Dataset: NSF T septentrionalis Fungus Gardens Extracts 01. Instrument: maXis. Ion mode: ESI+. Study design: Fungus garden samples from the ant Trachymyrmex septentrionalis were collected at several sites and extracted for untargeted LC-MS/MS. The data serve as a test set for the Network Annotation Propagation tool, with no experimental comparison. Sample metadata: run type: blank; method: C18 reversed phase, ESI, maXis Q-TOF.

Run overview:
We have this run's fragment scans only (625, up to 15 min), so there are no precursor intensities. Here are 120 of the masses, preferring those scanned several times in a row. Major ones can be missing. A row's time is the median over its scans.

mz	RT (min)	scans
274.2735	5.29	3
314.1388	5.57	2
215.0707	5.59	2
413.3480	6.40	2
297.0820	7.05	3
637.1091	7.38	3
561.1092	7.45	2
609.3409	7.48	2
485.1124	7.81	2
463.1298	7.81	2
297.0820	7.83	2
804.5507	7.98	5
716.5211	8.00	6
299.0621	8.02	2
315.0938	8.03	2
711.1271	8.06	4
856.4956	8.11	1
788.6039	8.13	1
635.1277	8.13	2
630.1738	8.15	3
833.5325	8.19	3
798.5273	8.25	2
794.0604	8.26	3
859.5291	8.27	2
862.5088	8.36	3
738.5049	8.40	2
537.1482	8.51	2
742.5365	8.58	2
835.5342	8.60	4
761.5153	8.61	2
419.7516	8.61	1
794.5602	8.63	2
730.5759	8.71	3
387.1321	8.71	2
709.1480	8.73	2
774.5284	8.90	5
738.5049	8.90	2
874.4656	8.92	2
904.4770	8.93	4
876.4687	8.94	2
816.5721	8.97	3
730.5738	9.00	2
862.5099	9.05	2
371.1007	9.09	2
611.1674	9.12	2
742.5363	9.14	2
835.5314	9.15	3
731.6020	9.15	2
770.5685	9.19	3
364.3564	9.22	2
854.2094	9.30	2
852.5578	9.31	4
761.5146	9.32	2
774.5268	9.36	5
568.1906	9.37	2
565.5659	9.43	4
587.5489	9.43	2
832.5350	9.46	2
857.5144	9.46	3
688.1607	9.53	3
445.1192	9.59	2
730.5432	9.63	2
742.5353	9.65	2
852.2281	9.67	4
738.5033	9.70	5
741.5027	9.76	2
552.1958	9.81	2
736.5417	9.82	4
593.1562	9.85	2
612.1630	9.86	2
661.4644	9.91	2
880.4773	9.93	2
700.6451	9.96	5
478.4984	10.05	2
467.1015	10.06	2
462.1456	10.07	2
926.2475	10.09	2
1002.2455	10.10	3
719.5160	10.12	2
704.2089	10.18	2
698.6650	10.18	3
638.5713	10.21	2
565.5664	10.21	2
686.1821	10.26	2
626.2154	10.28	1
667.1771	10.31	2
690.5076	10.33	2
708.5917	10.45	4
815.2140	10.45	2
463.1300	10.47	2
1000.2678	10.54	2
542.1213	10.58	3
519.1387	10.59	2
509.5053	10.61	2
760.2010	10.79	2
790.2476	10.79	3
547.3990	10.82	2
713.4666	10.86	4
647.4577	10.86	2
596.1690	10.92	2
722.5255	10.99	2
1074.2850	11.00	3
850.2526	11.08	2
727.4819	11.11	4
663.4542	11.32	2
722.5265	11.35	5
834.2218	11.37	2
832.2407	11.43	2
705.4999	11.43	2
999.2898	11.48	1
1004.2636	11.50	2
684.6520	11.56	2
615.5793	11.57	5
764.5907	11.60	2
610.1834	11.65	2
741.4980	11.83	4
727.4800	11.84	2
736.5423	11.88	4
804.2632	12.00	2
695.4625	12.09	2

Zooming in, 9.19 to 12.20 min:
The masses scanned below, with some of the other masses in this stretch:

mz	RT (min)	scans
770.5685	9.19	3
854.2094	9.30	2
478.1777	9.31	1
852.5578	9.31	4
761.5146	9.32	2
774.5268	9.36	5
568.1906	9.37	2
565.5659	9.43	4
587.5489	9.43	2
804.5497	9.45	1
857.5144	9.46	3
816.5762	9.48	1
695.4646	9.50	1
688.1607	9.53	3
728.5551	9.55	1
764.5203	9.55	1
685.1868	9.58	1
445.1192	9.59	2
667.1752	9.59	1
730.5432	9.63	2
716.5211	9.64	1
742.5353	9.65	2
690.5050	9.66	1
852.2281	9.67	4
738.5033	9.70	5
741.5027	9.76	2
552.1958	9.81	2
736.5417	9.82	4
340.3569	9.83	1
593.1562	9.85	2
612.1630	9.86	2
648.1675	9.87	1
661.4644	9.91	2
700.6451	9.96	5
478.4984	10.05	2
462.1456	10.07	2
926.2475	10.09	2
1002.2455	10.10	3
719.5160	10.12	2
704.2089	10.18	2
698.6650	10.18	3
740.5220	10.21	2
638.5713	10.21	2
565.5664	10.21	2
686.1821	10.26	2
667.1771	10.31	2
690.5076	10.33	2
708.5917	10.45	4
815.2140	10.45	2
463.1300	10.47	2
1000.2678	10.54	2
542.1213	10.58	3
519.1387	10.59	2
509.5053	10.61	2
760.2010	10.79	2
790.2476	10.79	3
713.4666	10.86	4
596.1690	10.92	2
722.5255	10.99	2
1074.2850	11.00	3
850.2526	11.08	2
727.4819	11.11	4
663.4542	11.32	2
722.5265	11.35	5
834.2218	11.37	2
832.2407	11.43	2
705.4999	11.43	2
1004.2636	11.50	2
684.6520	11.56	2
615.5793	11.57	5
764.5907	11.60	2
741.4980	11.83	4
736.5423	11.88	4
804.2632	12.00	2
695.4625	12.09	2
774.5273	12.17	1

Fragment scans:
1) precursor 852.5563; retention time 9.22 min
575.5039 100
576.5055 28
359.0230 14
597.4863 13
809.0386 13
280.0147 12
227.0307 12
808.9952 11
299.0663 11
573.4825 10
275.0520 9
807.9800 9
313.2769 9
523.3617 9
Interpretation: Fragments are those of a phosphatidylinositol. Mass fits PI 34:2, C43H79O13P, as [M+NH4]+.
Annotated peaks:
- 227.0307 C6H12O7P+
- 275.0520 C7H16O9P+
- 299.0663 C13H16O6P+
- 523.3617 C30H51O7+
- 575.5039 C37H67O4+
- 597.4863 C32H70O7P+

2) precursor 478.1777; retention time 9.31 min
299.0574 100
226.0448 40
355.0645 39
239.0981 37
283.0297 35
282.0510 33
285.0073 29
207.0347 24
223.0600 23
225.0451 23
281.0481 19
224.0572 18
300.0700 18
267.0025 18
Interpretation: Likely siloxane background ion. This scan alone may not settle the call.

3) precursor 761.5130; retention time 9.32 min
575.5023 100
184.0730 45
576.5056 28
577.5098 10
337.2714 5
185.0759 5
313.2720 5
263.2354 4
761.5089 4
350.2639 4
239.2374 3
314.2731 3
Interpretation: [M+H]+ of PS 34:2, C40H74NO10P. The selected precursor is its M+1 isotope peak.

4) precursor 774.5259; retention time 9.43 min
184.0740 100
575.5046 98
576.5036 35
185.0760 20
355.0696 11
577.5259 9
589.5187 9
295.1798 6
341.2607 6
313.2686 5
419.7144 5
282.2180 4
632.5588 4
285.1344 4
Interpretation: Likely formula C41H76NO10P ([M+H]+, ion C41H77NO10P+).
Annotated peaks:
- 184.0740 C5H15NO4P+
- 282.2180 C13H33NO3P+
- 575.5046 C37H67O4+
- 589.5187 C38H69O4+
- 632.5588 C40H74NO4+

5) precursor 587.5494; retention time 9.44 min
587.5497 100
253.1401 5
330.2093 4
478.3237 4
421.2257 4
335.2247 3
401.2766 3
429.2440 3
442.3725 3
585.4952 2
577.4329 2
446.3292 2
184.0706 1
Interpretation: Tentative composition C36H72N2NaO2+. Another ion of the same compound would help confirm this.

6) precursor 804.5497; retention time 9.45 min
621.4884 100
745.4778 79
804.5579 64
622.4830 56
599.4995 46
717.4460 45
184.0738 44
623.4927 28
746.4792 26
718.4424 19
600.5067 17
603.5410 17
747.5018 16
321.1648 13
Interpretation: Losses from the precursor: C3H9N to 745.4778. Formula: undetermined. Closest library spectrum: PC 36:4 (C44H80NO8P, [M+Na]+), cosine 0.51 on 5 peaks; too weak to name it.

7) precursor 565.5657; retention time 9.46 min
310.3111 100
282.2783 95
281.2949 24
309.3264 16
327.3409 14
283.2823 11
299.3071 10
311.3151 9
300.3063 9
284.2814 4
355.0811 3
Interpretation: Likely N-[2-(hexadecanoylamino)ethyl]octadecanamide, CCCCCCCCCCCCCCCCCC(=O)NCCNC(=O)CCCCCCCCCCCCCCC or a close isomer (C36H72N2O2, [M+H]+).
Annotated peaks:
- 281.2949 C18H37N2+
- 282.2783 C18H36NO+
- 309.3264 C20H41N2+
- 310.3111 C20H40NO+

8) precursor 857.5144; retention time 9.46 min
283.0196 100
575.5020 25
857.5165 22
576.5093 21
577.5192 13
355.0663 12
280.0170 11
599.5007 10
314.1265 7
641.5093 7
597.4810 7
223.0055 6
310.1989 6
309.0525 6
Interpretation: Likely the lipid PI 34:2 (C43H79O13P, [M+Na]+).
Annotated peaks:
- 283.0196 C6H13NaO9P+
- 577.5192 C37H69O4+
- 857.5165 C43H79NaO13P+ (precursor)

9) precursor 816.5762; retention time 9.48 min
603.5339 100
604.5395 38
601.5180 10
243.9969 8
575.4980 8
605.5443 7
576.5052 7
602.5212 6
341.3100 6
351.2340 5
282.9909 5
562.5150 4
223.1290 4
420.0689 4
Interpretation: Tentative composition C44H83NO10P+. Likely class: Glycerophospholipids.
Annotated peaks:
- 601.5180 C39H69O4+
- 603.5339 C39H71O4+

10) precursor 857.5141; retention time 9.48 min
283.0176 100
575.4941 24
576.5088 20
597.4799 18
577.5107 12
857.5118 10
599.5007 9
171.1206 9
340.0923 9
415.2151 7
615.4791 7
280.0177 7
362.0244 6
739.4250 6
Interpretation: Likely the lipid PI 34:2 (C43H79O13P, [M+Na]+).
Annotated peaks:
- 283.0176 C6H13NaO9P+
- 857.5118 C43H79NaO13P+ (precursor)

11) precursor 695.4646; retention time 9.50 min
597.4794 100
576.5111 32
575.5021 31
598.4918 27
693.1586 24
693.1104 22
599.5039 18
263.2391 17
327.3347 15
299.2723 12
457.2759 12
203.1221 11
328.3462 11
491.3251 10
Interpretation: Tentative composition C39H68O8P+.

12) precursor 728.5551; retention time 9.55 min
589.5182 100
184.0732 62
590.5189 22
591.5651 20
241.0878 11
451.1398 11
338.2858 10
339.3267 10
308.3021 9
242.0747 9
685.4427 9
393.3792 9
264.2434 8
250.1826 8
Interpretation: The ion is best explained as C41H79NO7P+.
Annotated peaks:
- 184.0732 C5H15NO4P+
- 339.3267 C22H43O2+
- 589.5182 C38H69O4+

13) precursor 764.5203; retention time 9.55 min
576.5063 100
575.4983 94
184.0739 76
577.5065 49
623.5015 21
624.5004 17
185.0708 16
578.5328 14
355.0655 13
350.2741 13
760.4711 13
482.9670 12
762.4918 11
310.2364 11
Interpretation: Tentative composition C43H75NO8P+.

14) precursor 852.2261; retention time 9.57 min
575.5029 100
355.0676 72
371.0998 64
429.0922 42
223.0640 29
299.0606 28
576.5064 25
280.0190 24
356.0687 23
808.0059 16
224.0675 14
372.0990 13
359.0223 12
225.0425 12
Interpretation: Likely siloxane background ion. This scan alone may not settle the call.

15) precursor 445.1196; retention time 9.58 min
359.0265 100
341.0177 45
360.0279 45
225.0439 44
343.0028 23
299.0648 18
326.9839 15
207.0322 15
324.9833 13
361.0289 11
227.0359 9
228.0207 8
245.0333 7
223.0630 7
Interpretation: Likely siloxane background ion.

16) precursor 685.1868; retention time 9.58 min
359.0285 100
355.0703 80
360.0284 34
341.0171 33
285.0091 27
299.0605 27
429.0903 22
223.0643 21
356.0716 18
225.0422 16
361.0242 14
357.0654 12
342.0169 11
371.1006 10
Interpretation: Likely siloxane background ion.

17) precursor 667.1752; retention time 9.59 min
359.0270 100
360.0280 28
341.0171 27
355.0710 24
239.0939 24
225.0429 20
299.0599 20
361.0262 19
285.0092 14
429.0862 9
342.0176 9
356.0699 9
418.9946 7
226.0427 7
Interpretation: Likely siloxane background ion.

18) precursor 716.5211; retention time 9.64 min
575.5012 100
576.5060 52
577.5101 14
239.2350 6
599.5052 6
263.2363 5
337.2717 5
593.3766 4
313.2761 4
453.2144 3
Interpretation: PE 34:2, C39H74NO8P, [M+H]+; phosphatidylethanolamine by its class-specific fragments.
Annotated peaks:
- 263.2363 C18H31O+
- 575.5012 C37H67O4+

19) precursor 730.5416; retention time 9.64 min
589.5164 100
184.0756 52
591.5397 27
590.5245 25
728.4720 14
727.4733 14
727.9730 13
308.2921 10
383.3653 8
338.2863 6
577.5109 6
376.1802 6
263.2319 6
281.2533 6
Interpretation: Composition C40H77NO8P+; not identified further. Likely class: Glycerophospholipids. This scan alone may not settle the call.
Annotated peaks:
- 184.0756 C12H10NO+
- 383.3653 C28H47+
- 589.5164 C38H69O4+
- 590.5245 C34H73NO4P+

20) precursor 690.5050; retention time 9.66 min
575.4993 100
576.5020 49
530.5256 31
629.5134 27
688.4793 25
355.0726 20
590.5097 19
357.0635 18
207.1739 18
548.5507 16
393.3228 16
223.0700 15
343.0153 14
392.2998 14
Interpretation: Composition C37H73NO8P+; not identified further. This scan alone may not settle the call.

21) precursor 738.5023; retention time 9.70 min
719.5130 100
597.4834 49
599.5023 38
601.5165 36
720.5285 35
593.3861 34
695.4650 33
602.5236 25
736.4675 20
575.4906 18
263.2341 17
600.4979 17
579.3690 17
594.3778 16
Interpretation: Elutes with scan 18, and the two masses fit one molecule, C39H74NO8P, as [M+H]+ there and [M+Na]+ here. Without that clue: Tentative composition C41H73NO8P+. This scan alone may not settle the call.

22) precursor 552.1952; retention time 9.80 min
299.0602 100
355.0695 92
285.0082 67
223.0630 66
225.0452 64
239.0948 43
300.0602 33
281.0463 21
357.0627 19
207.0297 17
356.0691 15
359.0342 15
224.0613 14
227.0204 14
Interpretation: Likely siloxane background ion.

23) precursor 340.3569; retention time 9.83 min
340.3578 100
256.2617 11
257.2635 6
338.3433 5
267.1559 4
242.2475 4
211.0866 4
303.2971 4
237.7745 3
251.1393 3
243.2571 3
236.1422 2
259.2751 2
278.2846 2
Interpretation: Composition C22H46NO+; not identified further. This scan alone may not settle the call.

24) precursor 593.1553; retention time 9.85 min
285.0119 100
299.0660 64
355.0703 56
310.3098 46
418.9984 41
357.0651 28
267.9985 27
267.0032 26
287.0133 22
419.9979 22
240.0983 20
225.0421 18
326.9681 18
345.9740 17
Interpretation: Likely siloxane background ion. This scan alone may not settle the call.

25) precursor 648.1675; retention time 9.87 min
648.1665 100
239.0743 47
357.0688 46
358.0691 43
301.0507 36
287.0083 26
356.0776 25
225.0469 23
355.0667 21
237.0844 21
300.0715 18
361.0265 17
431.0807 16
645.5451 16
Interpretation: Formula candidates: C28H30N3O15+ 0.10. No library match.

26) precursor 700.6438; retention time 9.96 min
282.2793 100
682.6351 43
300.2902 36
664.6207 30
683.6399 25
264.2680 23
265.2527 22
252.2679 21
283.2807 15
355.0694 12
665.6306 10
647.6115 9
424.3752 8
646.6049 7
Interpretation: Likely formula C42H85NO6 ([M+H]+, ion C42H86NO6+). Likely class: Sphingolipids.
Annotated peaks:
- 252.2679 C17H34N+
- 264.2680 C18H34N+
- 265.2527 C18H33O+
- 282.2793 C18H36NO+
- 300.2902 C18H38NO2+
- 664.6207 C42H82NO4+ loss of 2 H2O
- 682.6351 C42H84NO5+ loss of H2O

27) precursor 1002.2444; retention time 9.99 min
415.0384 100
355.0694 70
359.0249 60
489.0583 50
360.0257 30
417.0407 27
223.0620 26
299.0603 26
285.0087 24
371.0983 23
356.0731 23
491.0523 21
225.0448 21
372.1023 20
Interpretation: Likely siloxane background ion. This scan alone may not settle the call.

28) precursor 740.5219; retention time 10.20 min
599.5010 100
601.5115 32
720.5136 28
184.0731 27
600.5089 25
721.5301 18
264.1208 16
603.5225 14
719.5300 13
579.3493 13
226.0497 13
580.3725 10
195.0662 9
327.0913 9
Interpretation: Composition C41H75NO8P+; not identified further. Likely class: Glycerophospholipids.
Annotated peaks:
- 184.0731 C5H15NO4P+
- 226.0497 C13H8NO3+
- 599.5010 C39H67O4+
- 600.5089 C35H71NO4P+
- 603.5225 C38H69NO4+•

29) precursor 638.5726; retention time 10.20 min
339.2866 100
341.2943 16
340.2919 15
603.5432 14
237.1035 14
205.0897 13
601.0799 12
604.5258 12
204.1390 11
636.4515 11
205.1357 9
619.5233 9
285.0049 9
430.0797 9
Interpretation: Tentative composition C39H76NO5+.

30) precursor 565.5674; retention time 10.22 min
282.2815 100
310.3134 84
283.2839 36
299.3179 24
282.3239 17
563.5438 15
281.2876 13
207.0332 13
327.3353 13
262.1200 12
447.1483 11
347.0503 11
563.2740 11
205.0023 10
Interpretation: Composition C36H73N2O2+; not identified further. This scan alone may not settle the call.

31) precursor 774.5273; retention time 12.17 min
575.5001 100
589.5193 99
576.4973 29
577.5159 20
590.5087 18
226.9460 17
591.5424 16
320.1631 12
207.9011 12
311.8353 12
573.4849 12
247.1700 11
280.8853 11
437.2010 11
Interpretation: Lipid: PS 35:2 (C41H76NO10P, [M+H]+).
Annotated peaks:
- 226.9460 C3H2NO9P+•
- 247.1700 C16H23O2+
- 573.4849 C37H65O4+
- 575.5001 C37H67O4+
- 576.4973 C36H66NO4+
- 577.5159 C37H69O4+
- 589.5193 C38H69O4+

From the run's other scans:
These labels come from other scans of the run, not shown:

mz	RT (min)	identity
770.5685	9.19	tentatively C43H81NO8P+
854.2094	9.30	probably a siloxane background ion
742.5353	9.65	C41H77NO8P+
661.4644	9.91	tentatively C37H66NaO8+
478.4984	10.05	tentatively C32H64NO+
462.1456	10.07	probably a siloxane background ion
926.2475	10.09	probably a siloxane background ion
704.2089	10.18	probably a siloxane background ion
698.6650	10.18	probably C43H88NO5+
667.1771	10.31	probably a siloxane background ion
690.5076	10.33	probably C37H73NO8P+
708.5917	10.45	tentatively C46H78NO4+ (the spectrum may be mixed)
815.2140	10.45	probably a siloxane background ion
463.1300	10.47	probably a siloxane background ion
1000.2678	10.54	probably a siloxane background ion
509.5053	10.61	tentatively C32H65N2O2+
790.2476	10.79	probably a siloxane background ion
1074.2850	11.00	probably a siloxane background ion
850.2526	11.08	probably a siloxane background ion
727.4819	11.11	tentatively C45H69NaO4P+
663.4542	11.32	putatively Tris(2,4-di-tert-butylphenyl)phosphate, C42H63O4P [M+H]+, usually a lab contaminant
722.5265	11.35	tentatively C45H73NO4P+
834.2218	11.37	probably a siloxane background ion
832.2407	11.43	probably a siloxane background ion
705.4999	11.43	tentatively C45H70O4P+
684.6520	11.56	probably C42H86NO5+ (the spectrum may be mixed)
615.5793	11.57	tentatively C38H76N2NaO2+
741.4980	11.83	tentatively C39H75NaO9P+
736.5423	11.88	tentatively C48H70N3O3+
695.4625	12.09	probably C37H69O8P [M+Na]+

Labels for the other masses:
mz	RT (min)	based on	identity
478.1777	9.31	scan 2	probably a siloxane background ion
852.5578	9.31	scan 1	PI 34:2, C43H79O13P [M+NH4]+
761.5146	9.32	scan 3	perhaps an isotope peak of C40H75NO10P+
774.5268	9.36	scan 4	probably C41H76NO10P [M+H]+
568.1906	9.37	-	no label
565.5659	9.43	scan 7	likely N-[2-(hexadecanoylamino)ethyl]octadecanamide or an isomer, C36H72N2O2 [M+H]+, usually a lab contaminant
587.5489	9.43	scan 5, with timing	probably [M+Na]+ of the molecule that gives 565.5659 (likely N-[2-(hexadecanoylamino)ethyl]octadecanamide or an isomer), usually a lab contaminant
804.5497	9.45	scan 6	no label
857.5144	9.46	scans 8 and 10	likely PI 34:2, C43H79O13P [M+Na]+
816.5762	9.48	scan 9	tentatively C44H83NO10P+
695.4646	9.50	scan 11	tentatively C39H68O8P+
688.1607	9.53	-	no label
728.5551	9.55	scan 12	C41H79NO7P+
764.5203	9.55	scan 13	tentatively C43H75NO8P+
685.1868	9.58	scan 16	probably a siloxane background ion
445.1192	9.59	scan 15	probably a siloxane background ion
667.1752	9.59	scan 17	probably a siloxane background ion
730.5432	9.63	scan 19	probably C40H77NO8P+
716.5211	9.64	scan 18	PE 34:2, C39H74NO8P [M+H]+
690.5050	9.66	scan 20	probably C37H73NO8P+
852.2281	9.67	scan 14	probably a siloxane background ion
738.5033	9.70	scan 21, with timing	tentatively C41H73NO8P+, though it may just be [M+Na]+ of the molecule that gives 716.5211 (PE 34:2)
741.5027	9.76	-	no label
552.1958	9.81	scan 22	probably a siloxane background ion
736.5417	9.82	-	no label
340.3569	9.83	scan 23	probably C22H46NO+
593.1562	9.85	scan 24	probably a siloxane background ion
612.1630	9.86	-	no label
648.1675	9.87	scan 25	no label
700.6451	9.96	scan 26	probably C42H85NO6 [M+H]+
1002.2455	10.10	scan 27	probably a siloxane background ion
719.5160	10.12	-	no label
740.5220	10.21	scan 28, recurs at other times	C41H75NO8P+ (perhaps background, or a peak's tail)
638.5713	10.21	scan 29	tentatively C39H76NO5+
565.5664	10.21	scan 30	probably C36H73N2O2+
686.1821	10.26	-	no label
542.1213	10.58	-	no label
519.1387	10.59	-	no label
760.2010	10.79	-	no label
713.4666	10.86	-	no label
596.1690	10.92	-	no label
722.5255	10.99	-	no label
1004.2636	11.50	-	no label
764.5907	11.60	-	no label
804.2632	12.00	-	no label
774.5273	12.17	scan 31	PS 35:2, C41H76NO10P [M+H]+

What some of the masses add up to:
- At 9.43 min, 2 masses probably come from one molecule, likely N-[2-(hexadecanoylamino)ethyl]octadecanamide or an isomer (C36H72N2O2), usually a lab contaminant: 565.5659 [M+H]+ and 587.5489 [M+Na]+.